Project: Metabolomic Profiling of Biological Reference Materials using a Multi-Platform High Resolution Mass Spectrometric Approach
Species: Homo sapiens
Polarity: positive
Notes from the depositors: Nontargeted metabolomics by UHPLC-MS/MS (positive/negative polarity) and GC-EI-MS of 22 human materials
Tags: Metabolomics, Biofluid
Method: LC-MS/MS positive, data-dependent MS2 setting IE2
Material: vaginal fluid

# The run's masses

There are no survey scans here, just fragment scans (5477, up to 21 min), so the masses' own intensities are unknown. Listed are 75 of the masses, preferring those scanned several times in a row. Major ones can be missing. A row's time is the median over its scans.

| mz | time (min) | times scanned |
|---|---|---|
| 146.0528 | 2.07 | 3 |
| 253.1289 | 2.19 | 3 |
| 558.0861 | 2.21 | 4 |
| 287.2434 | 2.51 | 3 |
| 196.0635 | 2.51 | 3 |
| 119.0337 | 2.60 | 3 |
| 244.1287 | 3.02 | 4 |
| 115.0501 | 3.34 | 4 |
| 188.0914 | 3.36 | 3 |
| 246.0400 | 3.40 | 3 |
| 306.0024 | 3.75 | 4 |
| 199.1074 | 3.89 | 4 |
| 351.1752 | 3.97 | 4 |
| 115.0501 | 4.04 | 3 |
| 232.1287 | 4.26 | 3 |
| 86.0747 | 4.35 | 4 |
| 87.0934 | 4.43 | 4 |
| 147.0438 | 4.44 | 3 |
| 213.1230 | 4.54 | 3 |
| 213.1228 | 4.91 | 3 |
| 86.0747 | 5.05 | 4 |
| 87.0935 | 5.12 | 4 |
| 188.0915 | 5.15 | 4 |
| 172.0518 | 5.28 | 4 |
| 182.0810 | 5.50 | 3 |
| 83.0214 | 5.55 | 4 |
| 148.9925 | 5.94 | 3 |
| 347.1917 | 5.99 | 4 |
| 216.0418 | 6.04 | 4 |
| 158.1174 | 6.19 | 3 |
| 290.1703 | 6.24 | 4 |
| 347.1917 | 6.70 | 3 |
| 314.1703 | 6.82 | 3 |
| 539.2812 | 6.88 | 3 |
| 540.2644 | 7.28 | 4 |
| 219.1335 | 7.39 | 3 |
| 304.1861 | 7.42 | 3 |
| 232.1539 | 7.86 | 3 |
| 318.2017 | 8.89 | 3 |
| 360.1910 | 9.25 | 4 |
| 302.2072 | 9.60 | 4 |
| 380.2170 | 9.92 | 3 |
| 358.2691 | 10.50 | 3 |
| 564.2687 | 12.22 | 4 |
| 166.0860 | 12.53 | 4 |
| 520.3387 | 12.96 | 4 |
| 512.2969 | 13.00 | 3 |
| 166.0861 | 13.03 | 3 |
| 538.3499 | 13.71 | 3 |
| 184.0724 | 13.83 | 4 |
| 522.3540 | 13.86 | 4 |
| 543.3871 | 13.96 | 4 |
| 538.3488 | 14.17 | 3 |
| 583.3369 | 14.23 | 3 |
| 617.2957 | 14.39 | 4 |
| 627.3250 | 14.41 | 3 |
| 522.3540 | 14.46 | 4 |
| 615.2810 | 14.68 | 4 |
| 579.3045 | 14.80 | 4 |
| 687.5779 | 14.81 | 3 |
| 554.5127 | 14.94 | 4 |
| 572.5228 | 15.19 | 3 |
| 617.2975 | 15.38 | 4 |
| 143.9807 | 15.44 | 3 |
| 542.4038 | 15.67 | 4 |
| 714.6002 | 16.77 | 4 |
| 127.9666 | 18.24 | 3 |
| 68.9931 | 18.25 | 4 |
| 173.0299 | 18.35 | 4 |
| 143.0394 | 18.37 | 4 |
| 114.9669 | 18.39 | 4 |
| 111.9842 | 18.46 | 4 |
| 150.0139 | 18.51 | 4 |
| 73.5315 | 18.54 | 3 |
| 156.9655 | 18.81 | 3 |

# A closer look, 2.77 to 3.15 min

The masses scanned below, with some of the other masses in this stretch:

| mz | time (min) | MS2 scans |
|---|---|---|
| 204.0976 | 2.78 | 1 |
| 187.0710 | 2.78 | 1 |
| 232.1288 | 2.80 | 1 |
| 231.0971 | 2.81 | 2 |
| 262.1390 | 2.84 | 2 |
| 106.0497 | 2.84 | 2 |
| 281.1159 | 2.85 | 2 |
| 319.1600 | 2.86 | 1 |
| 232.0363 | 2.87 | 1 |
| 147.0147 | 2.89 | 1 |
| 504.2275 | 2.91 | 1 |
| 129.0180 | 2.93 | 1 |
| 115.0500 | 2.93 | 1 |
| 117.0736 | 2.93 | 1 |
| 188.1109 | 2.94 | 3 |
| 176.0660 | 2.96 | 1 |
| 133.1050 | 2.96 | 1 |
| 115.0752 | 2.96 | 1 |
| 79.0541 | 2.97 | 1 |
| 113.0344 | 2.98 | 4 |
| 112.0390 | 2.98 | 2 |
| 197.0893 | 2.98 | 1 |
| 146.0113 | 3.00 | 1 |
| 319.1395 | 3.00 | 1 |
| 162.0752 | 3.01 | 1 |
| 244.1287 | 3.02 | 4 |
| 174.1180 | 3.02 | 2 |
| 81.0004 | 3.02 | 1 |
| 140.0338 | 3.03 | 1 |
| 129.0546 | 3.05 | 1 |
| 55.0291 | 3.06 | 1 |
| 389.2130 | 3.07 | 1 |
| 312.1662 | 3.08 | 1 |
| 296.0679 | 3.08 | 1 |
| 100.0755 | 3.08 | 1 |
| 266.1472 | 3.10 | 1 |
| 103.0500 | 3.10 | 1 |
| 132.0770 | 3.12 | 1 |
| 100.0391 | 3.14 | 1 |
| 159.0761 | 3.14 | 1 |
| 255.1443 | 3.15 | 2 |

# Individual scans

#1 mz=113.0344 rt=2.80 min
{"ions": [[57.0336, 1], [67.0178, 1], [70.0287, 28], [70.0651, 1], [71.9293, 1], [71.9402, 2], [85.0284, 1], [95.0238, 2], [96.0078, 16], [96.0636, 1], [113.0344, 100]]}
[M+H]+ of C4H4N2O2, probably Uracil, O=c1cc[nH]c(=O)[nH]1. (p = 0.78). Likely class: Diazines.
Ranked candidates for C4H4N2O2 [M+H]+: Uracil, O=c1cc[nH]c(=O)[nH]1 0.78; other 0.22
Fragment ions: 113.0344 precursor; 96.0078 C4H2NO2+ loss of NH3; 95.0238 C4H3N2O+ loss of H2O; 70.0287 C3H4NO+ loss of HNCO

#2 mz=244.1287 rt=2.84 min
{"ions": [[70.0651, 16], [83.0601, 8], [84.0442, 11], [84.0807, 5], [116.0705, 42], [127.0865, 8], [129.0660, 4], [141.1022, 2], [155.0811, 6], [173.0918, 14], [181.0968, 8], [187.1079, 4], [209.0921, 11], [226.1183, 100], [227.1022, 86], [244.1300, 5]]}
Tentatively glutaminylproline, NC(=O)CCC(N)C(=O)N1CCCC1C(=O)O or a related isomer (C10H17N3O4, [M+H]+). (p = 0.60).
Fragment ions: 244.1300 precursor; 227.1022 C10H15N2O4+ loss of NH3; 226.1183 C10H16N3O3+ loss of H2O; 209.0921 C10H13N2O3+ loss of H2O + NH3; 187.1079 C8H15N2O3+ loss of C2H3NO; 181.0968 C9H13N2O2+ loss of CH5NO2; 173.0918 C7H13N2O3+ loss of C3H5NO; 155.0811 C7H11N2O2+ loss of C3H7NO2; 127.0865 C6H11N2O+; 116.0705 C5H10NO2+; 84.0807 C5H10N+; 84.0442 C4H6NO+; 83.0601 C4H7N2+; 70.0651 C4H8N+

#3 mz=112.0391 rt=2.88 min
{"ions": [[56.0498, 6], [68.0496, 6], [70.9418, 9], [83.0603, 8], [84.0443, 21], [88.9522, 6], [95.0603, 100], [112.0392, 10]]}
Likely formula C5H5NO2 ([M+H]+, ion C5H6NO2+). Some main peaks are unassigned, so the spectrum may be mixed.

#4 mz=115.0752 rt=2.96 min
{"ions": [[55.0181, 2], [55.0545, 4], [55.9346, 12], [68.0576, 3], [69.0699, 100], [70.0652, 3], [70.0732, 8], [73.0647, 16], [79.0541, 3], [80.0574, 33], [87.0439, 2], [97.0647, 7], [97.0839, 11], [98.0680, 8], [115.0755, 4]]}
Likely formula C6H10O2 ([M+H]+, ion C6H11O2+). (p = 0.94).
Ranked candidates for C6H10O2 [M+H]+: Caprolactone, O=C1CCCCCO1 0.26; 3-hexenoic acid, CCC=CCC(=O)O 0.09; 5-Hexanolide, CC1CCCC(=O)O1 0.04; 4-Methyl-2-pentenoic acid, CC(C)C=CC(=O)O 0.04; other 0.57
Fragment ions: 115.0755 precursor; 97.0647 C6H9O+ loss of H2O; 73.0647 C4H9O+ loss of C2H2O; 69.0699 C5H9+ loss of CH2O2

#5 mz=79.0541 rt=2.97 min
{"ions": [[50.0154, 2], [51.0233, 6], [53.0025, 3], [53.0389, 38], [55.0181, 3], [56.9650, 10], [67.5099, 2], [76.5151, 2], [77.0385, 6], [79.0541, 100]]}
The ion is C6H7+. (p = 1.00).
Ranked candidates for C6H8O [M+H-H2O]+: 2-cyclohexen-1-one, O=C1C=CCCC1 0.07; 2,5-Dimethylfuran, Cc1ccc(C)o1 0.03; other 0.90
Fragment ions: 79.0541 precursor; 53.0389 C4H5+ loss of C2H2; 51.0233 C4H3+ loss of C2H4

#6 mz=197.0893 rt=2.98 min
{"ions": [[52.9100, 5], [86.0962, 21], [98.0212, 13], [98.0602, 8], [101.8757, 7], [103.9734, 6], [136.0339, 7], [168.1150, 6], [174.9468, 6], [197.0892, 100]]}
Likely formula C7H14N2O3 ([M+Na]+, ion C7H14N2NaO3+). (p = 0.92). Likely class: Carboxylic acids and derivatives. This ion alone may not settle the call.
Fragment ions: 197.0892 precursor; 98.0602 C5H8NO+ loss of C2H6NNaO2; 98.0212 C2H5NNaO2+ loss of C5H9NO; 86.0962 C5H12N+

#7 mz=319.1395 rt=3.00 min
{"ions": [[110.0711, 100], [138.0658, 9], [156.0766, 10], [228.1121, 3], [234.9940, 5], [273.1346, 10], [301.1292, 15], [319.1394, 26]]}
Tentatively histidyltyrosine, NC(Cc1cnc[nH]1)C(=O)NC(Cc1ccc(O)cc1)C(=O)O or a related isomer (C15H18N4O4, [M+H]+). (p = 0.52).
Ranked candidates for C15H18N4O4 [M+H]+: histidyltyrosine, NC(Cc1cnc[nH]1)C(=O)NC(Cc1ccc(O)cc1)C(=O)O 0.35; other 0.65
Fragment ions: 319.1394 precursor; 301.1292 C15H17N4O3+ loss of H2O; 273.1346 C14H17N4O2+ loss of CH2O2; 156.0766 C6H10N3O2+; 138.0658 C6H8N3O+; 110.0711 C5H8N3+

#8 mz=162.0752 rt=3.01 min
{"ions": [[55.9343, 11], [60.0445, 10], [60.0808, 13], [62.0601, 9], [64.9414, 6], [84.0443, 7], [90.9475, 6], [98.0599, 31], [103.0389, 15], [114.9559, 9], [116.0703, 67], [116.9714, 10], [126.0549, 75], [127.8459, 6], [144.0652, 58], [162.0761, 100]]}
Likely formula C6H11NO4 ([M+H]+, ion C6H12NO4+). (p = 0.70).
Fragment ions: 162.0761 precursor; 144.0652 C6H10NO3+ loss of H2O; 126.0549 C6H8NO2+ loss of 2 H2O; 116.0703 C5H10NO2+ loss of CH2O2; 103.0389 C4H7O3+ loss of C2H5NO; 98.0599 C5H8NO+ loss of CH2O2 + H2O; 84.0443 C4H6NO+ loss of C2H6O3; 62.0601 C2H8NO+; 60.0808 C3H10N+; 60.0445 C2H6NO+

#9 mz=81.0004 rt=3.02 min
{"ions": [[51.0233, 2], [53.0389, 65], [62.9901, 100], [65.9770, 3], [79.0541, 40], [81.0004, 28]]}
[M+H]+ of CH4O2S, probably methanesulfinic acid, CS(=O)O.

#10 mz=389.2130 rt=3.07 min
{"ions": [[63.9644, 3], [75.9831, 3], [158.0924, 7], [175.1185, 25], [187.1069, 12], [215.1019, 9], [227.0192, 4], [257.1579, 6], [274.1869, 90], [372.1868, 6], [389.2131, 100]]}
Likely formula C15H28N6O6 ([M+H]+, ion C15H29N6O6+). (p = 0.96).
Ranked candidates for C15H28N6O6 [M+H]+: aspartylvalylarginine, CC(C)C(NC(=O)C(N)CC(=O)O)C(=O)NC(CCCN=C(N)N)C(=O)O 0.43; other 0.57
Fragment ions: 389.2131 precursor; 372.1868 C15H26N5O6+ loss of NH3; 274.1869 C11H24N5O3+; 215.1019 C9H15N2O4+; 187.1069 C8H15N2O3+; 175.1185 C6H15N4O2+; 158.0924 C6H12N3O2+

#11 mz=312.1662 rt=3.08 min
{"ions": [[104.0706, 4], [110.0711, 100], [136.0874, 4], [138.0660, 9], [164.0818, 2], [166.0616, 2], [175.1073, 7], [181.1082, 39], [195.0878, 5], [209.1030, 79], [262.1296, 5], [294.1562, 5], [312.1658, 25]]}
Likely formula C13H21N5O4 ([M+H]+, ion C13H22N5O4+). (p = 0.99).
Fragment ions: 312.1658 precursor; 294.1562 C13H20N5O3+ loss of H2O; 262.1296 C12H16N5O2+; 209.1030 C9H13N4O2+; 195.0878 C8H11N4O2+; 181.1082 C8H13N4O+; 175.1073 C7H15N2O3+; 138.0660 C6H8N3O+; 110.0711 C5H8N3+

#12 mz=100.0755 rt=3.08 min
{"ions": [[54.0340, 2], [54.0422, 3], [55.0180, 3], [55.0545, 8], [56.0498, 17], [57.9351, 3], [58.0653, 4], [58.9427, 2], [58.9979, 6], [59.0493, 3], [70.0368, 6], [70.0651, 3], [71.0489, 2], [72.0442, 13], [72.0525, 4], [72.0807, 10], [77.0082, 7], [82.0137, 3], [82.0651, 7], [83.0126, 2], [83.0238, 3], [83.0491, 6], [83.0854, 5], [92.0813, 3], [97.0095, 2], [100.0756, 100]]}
The ion is C5H10NO+. (p = 1.00).
Fragment ions: 100.0756 precursor; 83.0491 C5H7O+ loss of NH3; 82.0651 C5H8N+ loss of H2O; 72.0807 C4H10N+ loss of CO; 72.0442 C3H6NO+ loss of C2H4; 71.0489 C4H7O+ loss of CH3N; 70.0651 C4H8N+ loss of CH2O; 59.0493 C3H7O+ loss of C2H3N; 58.0653 C3H8N+ loss of C2H2O; 56.0498 C3H6N+ loss of C2H4O; 55.0545 C4H7+ loss of CH3NO; 55.0180 C3H3O+ loss of C2H7N; 54.0340 C3H4N+ loss of C2H6O

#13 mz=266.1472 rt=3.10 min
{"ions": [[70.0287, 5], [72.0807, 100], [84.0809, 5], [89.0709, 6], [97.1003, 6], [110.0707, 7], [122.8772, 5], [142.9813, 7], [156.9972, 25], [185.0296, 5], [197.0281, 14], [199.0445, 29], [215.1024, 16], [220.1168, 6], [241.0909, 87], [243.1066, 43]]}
Low-mass fragments fit 110.0707 C5H8N3+, 89.0709 C3H9N2O+, 72.0807 C4H10N+.

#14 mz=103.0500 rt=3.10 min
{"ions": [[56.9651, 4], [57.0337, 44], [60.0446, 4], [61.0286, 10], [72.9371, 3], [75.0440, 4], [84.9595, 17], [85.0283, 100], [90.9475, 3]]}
Likely formula C3H6N2O2 ([M+H]+, ion C3H7N2O2+).

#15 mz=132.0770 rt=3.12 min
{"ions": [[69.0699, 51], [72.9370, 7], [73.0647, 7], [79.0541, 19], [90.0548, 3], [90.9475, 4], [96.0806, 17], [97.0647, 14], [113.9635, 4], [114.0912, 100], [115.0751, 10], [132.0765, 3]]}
The ion is C4H10N3O2+. This ion alone may not settle the call. Some main peaks are unassigned, so the spectrum may be mixed.

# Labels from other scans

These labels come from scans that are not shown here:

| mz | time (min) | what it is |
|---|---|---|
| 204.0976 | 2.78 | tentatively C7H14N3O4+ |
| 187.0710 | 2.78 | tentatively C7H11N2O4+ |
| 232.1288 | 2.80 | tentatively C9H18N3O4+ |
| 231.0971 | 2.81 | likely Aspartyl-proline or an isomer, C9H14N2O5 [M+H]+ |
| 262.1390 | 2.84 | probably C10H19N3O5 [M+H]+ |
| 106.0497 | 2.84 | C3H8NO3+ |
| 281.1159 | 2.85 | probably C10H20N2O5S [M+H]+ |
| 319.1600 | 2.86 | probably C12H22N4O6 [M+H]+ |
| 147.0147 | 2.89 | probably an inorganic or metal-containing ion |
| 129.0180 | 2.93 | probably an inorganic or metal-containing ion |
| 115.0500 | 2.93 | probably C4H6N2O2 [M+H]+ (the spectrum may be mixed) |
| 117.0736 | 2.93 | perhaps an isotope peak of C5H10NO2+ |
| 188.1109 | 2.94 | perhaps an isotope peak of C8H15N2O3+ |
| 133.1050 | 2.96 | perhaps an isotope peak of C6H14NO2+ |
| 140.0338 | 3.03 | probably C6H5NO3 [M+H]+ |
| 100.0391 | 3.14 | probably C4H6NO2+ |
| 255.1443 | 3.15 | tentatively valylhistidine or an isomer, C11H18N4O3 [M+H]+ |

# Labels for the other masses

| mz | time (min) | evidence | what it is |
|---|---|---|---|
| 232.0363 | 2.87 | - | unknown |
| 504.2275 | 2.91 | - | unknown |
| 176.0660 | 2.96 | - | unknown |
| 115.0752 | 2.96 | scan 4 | probably C6H10O2 [M+H]+ |
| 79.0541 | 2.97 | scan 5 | C6H7+ |
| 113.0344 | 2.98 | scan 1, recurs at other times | likely Uracil, C4H4N2O2 [M+H]+ (perhaps background, or a peak's tail) |
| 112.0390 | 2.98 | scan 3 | probably C5H5NO2 [M+H]+ (the spectrum may be mixed) |
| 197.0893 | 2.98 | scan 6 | probably C7H14N2O3 [M+Na]+ |
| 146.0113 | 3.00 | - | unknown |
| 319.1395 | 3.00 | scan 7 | tentatively histidyltyrosine or an isomer, C15H18N4O4 [M+H]+ |
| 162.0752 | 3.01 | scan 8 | probably C6H11NO4 [M+H]+ |
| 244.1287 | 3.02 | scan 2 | tentatively glutaminylproline or an isomer, C10H17N3O4 [M+H]+ |
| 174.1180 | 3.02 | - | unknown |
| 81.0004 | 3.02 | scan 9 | likely methanesulfinic acid, CH4O2S [M+H]+ |
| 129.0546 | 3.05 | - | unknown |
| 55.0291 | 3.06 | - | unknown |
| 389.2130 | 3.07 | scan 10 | probably C15H28N6O6 [M+H]+ |
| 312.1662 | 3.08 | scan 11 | probably C13H21N5O4 [M+H]+ |
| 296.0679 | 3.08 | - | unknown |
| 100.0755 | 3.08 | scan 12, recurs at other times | C5H10NO+ (perhaps background, or a peak's tail) |
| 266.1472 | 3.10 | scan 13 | unknown |
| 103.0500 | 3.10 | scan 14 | probably C3H6N2O2 [M+H]+ |
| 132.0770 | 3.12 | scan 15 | probably C4H10N3O2+ (the spectrum may be mixed) |
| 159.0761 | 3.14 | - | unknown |